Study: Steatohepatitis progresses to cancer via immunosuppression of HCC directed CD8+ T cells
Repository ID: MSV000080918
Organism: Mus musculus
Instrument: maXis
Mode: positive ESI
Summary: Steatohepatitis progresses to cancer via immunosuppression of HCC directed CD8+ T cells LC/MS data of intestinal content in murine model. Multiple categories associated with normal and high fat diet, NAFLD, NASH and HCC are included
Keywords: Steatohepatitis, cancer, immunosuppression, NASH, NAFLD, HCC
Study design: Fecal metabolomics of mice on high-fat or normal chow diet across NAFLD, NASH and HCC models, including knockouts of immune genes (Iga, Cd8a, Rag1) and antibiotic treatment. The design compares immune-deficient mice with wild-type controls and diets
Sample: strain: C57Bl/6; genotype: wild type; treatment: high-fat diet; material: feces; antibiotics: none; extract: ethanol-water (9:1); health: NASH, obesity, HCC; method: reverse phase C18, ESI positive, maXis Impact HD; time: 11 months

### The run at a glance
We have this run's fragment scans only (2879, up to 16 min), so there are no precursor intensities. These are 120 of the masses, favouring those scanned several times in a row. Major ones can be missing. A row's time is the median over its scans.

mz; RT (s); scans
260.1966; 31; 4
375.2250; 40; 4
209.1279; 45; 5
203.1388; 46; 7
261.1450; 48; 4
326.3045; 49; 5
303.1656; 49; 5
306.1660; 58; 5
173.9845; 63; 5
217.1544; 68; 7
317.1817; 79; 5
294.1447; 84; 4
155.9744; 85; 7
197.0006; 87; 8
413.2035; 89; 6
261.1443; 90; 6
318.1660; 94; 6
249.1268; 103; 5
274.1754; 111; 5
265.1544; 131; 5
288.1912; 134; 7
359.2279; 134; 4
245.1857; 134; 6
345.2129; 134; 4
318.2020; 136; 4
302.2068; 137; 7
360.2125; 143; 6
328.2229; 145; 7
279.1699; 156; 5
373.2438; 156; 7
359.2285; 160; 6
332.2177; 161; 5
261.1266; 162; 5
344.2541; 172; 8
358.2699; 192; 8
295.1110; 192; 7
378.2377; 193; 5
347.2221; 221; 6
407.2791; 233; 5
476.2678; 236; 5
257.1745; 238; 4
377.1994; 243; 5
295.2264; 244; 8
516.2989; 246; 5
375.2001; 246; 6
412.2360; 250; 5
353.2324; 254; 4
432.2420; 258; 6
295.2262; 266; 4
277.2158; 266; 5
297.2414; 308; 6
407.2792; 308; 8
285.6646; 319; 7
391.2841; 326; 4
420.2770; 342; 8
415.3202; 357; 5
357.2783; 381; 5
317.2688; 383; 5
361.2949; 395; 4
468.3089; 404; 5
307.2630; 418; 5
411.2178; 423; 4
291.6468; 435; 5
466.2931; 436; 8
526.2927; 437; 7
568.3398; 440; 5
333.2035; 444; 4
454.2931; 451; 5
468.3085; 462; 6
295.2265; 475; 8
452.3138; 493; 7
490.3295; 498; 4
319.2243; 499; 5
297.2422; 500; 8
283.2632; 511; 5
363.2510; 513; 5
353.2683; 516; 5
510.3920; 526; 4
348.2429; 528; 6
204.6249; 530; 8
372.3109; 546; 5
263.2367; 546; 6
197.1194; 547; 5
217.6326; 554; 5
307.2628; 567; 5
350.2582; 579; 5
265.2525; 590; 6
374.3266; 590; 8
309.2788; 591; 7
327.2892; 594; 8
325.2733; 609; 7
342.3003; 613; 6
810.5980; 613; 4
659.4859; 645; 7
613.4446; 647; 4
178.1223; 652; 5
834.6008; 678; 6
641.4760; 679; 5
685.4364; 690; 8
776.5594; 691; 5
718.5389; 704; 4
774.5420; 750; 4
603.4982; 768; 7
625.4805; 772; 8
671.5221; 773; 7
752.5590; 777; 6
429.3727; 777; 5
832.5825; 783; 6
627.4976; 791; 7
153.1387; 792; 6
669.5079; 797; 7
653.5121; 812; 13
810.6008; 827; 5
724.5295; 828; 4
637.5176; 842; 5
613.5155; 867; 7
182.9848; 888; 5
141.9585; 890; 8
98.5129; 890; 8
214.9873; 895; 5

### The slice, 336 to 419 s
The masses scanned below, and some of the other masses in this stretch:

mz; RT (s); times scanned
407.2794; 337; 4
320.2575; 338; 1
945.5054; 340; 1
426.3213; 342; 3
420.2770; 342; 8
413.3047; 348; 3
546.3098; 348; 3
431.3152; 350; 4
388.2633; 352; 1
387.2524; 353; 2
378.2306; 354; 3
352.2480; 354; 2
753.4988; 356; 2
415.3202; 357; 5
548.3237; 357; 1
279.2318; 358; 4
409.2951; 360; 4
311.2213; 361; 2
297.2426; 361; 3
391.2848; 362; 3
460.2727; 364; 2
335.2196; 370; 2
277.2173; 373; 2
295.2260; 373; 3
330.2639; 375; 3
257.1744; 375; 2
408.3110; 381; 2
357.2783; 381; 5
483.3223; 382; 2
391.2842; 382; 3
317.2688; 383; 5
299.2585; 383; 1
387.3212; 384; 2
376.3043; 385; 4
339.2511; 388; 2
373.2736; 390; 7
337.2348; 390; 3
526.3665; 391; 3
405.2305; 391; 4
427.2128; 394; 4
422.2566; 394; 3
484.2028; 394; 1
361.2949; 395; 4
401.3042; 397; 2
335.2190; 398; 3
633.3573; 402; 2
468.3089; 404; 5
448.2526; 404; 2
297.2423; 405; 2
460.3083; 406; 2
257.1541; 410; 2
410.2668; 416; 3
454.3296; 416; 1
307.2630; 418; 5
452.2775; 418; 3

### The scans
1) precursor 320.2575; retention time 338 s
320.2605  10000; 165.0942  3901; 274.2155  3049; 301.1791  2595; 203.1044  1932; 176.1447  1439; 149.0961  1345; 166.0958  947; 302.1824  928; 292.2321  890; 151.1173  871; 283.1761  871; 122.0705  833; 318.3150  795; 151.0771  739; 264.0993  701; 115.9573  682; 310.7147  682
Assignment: Neutral losses: C2H6O to 274.2155.

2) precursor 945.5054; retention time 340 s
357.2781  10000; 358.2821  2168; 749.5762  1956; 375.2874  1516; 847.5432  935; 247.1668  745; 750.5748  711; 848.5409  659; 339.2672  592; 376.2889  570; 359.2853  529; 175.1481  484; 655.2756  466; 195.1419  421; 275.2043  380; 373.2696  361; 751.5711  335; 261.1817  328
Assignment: Ion formula probably C48H81O14S2+. Another ion of the same compound would help confirm this.
Assigned peaks:
m/z 175.1481 C13H19+
m/z 339.2672 C24H35O+
m/z 357.2781 C24H37O2+
m/z 749.5762 C45H81O6S+
m/z 847.5432 C48H79O10S+ (H2O4S lost)

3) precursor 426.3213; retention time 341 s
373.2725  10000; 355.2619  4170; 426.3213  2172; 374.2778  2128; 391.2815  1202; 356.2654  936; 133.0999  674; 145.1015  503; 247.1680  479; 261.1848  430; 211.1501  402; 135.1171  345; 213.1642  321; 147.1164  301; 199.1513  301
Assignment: Formula C24H40O5, ion [M+NH4]+. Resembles cholic acid (CC(CCC(=O)O)C1CCC2C3C(O)CC4CC(O)CCC4(C)C3CC(O)C12C) but not peak for peak; possibly an isomer. (Lipids and lipid-like molecules > Steroids and steroid derivatives).
Assigned peaks:
m/z 135.1171 C10H15+
m/z 145.1015 C11H13+
m/z 147.1164 C11H15+
m/z 213.1642 C16H21+
m/z 355.2619 C24H35O2+
m/z 373.2725 C24H37O3+ (2 H2O + NH3 lost)
m/z 426.3213 C24H44NO5+ (precursor)

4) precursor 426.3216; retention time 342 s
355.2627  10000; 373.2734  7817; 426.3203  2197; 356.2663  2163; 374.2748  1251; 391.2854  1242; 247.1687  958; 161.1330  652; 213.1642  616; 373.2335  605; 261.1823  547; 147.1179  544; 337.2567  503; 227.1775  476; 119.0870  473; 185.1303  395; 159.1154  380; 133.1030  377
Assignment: Putatively cholic acid (C24H40O5, [M+NH4]+): CC(CCC(=O)O)C1CCC2C3C(O)CC4CC(O)CCC4(C)C3CC(O)C12C.
Assigned peaks:
m/z 147.1179 C11H15+
m/z 161.1330 C12H17+
m/z 213.1642 C16H21+
m/z 355.2627 C24H35O2+
m/z 373.2734 C24H37O3+ (2 H2O + NH3 lost)
m/z 391.2854 C24H39O4+ (H2O + NH3 lost)
m/z 426.3203 C24H44NO5+ (precursor)

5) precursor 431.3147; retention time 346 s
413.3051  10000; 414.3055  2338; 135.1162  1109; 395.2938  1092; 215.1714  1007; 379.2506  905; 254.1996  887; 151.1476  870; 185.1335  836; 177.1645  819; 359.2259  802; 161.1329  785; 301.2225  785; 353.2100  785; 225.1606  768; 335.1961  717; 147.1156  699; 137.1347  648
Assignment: The ion is C27H43O4+.
Assigned peaks:
m/z 135.1162 C10H15+
m/z 151.1476 C11H19+
m/z 161.1329 C12H17+
m/z 177.1645 C13H21+
m/z 185.1335 C14H17+
m/z 395.2938 C27H39O2+ (2 H2O lost)
m/z 413.3051 C27H41O3+ (H2O lost)

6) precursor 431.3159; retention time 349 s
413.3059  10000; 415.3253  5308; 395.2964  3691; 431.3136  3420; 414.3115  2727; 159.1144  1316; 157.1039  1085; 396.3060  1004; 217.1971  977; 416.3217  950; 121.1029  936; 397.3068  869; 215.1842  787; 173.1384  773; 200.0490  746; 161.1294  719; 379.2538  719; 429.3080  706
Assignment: The ion is C27H43O4+.
Assigned peaks:
m/z 395.2964 C27H39O2+ (2 H2O lost)
m/z 413.3059 C27H41O3+ (H2O lost)
m/z 431.3136 C27H43O4+ (precursor)

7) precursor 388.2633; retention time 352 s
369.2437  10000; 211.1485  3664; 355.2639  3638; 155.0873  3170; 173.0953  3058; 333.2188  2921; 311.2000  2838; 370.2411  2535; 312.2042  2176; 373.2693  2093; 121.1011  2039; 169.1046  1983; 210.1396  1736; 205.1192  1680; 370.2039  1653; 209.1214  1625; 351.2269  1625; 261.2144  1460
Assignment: Ion formula probably C27H34NO+.

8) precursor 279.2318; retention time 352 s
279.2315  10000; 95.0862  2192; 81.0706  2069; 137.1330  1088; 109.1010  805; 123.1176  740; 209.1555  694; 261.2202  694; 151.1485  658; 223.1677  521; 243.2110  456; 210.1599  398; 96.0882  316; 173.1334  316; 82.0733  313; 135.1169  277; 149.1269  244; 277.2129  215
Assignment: The ion is C18H31O2+. Class: Fatty Acyls.
Assigned peaks:
m/z 81.0706 C6H9+
m/z 95.0862 C7H11+
m/z 109.1010 C8H13+
m/z 123.1176 C9H15+
m/z 135.1169 C10H15+
m/z 137.1330 C10H17+
m/z 151.1485 C11H19+
m/z 243.2110 C18H27+ (2 H2O lost)
m/z 279.2315 C18H31O2+ (precursor)

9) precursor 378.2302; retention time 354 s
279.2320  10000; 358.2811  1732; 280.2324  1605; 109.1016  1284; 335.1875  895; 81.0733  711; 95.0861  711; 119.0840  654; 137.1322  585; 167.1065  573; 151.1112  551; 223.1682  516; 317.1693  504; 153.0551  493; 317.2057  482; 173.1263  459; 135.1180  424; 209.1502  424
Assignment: Low-mass fragments fit 137.1322 C10H17+, 109.1016 C8H13+, 95.0861 C7H11+.

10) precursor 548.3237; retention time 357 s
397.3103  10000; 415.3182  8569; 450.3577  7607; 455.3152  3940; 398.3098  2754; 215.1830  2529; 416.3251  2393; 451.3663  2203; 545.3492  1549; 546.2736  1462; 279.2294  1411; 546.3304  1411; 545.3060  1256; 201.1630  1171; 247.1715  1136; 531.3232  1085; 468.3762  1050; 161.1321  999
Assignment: The ion is C27H50NO8S+. This scan alone may not settle the call.

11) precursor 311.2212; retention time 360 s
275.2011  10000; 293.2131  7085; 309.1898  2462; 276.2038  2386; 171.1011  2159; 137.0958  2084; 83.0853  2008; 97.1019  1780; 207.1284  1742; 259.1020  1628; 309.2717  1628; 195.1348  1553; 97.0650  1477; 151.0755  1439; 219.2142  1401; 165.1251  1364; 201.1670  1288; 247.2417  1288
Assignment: Likely formula C18H30O4 ([M+H]+, ion C18H31O4+).

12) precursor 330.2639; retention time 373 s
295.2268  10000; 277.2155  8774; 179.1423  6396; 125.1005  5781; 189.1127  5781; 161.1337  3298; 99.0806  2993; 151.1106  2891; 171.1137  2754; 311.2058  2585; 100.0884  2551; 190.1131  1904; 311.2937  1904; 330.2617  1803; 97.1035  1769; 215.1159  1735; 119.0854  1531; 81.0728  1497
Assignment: The ion is C18H36NO4+.
Assigned peaks:
m/z 99.0806 C6H11O+
m/z 119.0854 C9H11+
m/z 161.1337 C12H17+
m/z 179.1423 C12H19O+
m/z 189.1127 C9H17O4+
m/z 277.2155 C18H29O2+ (2 H2O + NH3 lost)
m/z 295.2268 C18H31O3+ (H2O + NH3 lost)
m/z 330.2617 C18H36NO4+ (precursor)

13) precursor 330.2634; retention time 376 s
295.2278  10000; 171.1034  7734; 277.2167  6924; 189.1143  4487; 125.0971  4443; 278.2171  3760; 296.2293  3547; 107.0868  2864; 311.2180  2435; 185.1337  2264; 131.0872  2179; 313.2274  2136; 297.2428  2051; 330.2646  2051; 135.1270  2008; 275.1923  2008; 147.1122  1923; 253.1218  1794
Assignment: The ion is C18H36NO4+. Some main peaks are unassigned, so the spectrum may be mixed.

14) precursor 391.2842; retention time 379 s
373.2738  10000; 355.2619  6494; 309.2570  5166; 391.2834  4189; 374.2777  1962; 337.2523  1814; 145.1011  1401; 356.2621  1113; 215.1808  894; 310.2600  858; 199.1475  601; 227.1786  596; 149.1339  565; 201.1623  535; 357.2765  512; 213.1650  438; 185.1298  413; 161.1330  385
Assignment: Level 3: C24H38O4 | [M+H]+ | 12-Ketolithocholic acid or isomer | CC(CCC(=O)O)C1CCC2C3CCC4CC(O)CCC4(C)C3CC(=O)C12C. Class: Lipids and lipid-like molecules / Steroids and steroid derivatives.
Assigned peaks:
m/z 145.1011 C11H13+
m/z 161.1330 C12H17+
m/z 199.1475 C15H19+
m/z 213.1650 C16H21+
m/z 227.1786 C17H23+
m/z 309.2570 C23H33+
m/z 337.2523 C24H33O+ (3 H2O lost)
m/z 355.2619 C24H35O2+ (2 H2O lost)
m/z 373.2738 C24H37O3+ (H2O lost)
m/z 391.2834 C24H39O4+ (precursor)

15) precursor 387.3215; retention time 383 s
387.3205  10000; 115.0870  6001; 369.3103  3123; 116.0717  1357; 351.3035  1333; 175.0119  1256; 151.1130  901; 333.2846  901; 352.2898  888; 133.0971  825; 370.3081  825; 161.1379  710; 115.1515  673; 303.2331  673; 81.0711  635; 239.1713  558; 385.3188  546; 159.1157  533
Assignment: The ion is C21H43N2O4+.
Assigned peaks:
m/z 115.0870 C5H11N2O+
m/z 116.0717 C5H10NO2+
m/z 133.0971 C5H13N2O2+
m/z 369.3103 C21H41N2O3+ (H2O lost)
m/z 387.3205 C21H43N2O4+ (precursor)

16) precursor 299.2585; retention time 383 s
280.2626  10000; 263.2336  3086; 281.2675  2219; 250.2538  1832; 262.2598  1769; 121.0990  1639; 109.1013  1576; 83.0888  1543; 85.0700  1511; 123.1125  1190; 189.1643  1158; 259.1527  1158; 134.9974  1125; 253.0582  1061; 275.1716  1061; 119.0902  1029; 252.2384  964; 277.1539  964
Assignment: Ion formula probably C18H35O3+. Another ion of the same compound would help confirm this. Some main peaks are unassigned, so the spectrum may be mixed.

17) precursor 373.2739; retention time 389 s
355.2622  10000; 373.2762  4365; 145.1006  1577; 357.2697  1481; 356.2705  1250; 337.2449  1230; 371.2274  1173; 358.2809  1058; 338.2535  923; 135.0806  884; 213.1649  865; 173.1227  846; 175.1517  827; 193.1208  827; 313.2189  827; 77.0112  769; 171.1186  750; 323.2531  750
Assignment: The ion is C24H37O3+.
Assigned peaks:
m/z 135.0806 C9H11O+
m/z 145.1006 C11H13+
m/z 213.1649 C16H21+
m/z 355.2622 C24H35O2+ (H2O lost)
m/z 356.2705 C24H36O2+•
m/z 373.2762 C24H37O3+ (precursor)

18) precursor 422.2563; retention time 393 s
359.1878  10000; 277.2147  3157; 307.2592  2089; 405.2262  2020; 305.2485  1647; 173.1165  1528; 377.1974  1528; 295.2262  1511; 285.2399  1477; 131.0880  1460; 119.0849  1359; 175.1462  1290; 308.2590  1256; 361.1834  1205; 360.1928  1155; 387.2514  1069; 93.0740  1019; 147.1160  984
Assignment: Neutral losses: C2H7N to 377.1974.

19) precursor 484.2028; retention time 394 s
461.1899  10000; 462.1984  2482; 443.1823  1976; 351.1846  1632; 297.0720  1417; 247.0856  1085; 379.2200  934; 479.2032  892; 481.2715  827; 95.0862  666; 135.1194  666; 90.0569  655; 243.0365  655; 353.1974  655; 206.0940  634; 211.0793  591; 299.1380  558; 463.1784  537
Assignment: Low-mass fragments fit 95.0862 C7H11+.

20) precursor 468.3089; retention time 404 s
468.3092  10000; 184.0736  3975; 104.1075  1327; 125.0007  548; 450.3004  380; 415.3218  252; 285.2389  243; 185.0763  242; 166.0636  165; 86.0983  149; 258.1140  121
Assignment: Fragments are those of a lysophosphatidylcholine. Mass fits LPC 14:0, C22H46NO7P, as [M+H]+.
Assigned peaks:
m/z 104.1075 C5H14NO+
m/z 125.0007 C2H6O4P+
m/z 166.0636 C5H13NO3P+
m/z 184.0736 C5H15NO4P+
m/z 450.3004 C22H45NO6P+ (H2O lost)
m/z 468.3092 C22H47NO7P+ (precursor)

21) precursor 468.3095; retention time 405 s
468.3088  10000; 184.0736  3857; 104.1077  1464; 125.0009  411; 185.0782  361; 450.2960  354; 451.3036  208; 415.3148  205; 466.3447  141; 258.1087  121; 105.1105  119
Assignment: Fragments are those of a lysophosphatidylcholine. Mass fits LPC 14:0, C22H46NO7P, as [M+H]+.
Assigned peaks:
m/z 104.1077 C5H14NO+
m/z 125.0009 C2H6O4P+
m/z 184.0736 C5H15NO4P+
m/z 468.3088 C22H47NO7P+ (precursor)

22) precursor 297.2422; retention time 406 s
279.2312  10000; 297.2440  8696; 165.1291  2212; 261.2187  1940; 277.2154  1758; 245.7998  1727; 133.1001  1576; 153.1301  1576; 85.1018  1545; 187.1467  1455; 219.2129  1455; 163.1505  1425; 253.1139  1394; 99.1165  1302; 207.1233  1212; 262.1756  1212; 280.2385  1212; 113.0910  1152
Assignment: The ion is C18H33O3+.

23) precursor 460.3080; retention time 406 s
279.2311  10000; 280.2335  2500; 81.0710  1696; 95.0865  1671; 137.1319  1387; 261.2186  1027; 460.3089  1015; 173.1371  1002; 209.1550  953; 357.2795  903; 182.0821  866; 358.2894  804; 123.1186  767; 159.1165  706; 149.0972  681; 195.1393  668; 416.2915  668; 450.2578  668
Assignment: Low-mass fragments fit 159.1165 C12H15+, 137.1319 C10H17+.

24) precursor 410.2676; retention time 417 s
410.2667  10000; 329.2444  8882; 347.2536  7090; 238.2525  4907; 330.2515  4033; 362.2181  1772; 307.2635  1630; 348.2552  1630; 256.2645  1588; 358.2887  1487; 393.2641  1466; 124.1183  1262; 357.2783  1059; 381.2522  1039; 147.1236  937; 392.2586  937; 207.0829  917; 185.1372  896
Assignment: The ion is C19H41NO6P+. This scan alone may not settle the call.

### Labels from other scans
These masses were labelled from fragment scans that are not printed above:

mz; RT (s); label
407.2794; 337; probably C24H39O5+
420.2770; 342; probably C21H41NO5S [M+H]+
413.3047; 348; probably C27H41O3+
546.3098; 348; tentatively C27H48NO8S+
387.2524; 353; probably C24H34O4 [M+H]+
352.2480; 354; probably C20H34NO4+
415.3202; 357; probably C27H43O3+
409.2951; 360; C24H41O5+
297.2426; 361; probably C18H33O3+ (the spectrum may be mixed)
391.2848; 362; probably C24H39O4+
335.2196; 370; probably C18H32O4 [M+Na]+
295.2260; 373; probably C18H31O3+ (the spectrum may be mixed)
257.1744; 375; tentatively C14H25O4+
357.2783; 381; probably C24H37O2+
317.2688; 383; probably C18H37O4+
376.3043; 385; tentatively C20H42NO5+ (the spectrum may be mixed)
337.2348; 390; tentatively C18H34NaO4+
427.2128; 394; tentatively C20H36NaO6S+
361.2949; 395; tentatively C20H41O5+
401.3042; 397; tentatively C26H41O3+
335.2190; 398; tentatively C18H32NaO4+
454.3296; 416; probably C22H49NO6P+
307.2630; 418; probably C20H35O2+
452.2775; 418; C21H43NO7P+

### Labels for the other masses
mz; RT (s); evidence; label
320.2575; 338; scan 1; not assigned
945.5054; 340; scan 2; tentatively C48H81O14S2+
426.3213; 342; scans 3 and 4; putatively cholic acid, C24H40O5 [M+NH4]+
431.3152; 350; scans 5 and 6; C27H43O4+
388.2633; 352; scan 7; tentatively C27H34NO+
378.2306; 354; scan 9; not assigned
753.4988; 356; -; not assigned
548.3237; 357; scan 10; probably C27H50NO8S+
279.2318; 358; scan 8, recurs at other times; C18H31O2+ (perhaps background, or a peak's tail)
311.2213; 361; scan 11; probably C18H30O4 [M+H]+
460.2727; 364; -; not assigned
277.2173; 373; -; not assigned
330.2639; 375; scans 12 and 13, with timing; probably [M+NH4]+ of the molecule that gives 335.2196 (C18H32O4)
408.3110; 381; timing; probably [M+NH4]+ of the molecule that gives 391.2842 (tentatively 12-Ketolithocholic acid or an isomer)
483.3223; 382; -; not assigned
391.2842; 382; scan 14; tentatively 12-Ketolithocholic acid or an isomer, C24H38O4 [M+H]+
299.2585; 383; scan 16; tentatively C18H35O3+ (the spectrum may be mixed)
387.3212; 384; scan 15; C21H43N2O4+
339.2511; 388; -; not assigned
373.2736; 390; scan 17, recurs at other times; C24H37O3+ (perhaps background, or a peak's tail)
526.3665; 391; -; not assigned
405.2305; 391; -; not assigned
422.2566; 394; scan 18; not assigned
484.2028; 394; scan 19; not assigned
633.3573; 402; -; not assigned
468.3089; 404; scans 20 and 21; LPC 14:0, C22H46NO7P [M+H]+
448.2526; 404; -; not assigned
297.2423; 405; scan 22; probably C18H33O3+
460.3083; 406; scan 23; not assigned
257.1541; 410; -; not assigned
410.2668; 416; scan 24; probably C19H41NO6P+

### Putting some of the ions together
- At 370 s, 2 masses probably come from one molecule, C18H32O4: 335.2196 [M+Na]+ and 330.2639 [M+NH4]+.
- At 382 s, 2 masses probably come from one molecule, tentatively 12-Ketolithocholic acid or an isomer (C24H38O4): 391.2842 [M+H]+ and 408.3110 [M+NH4]+.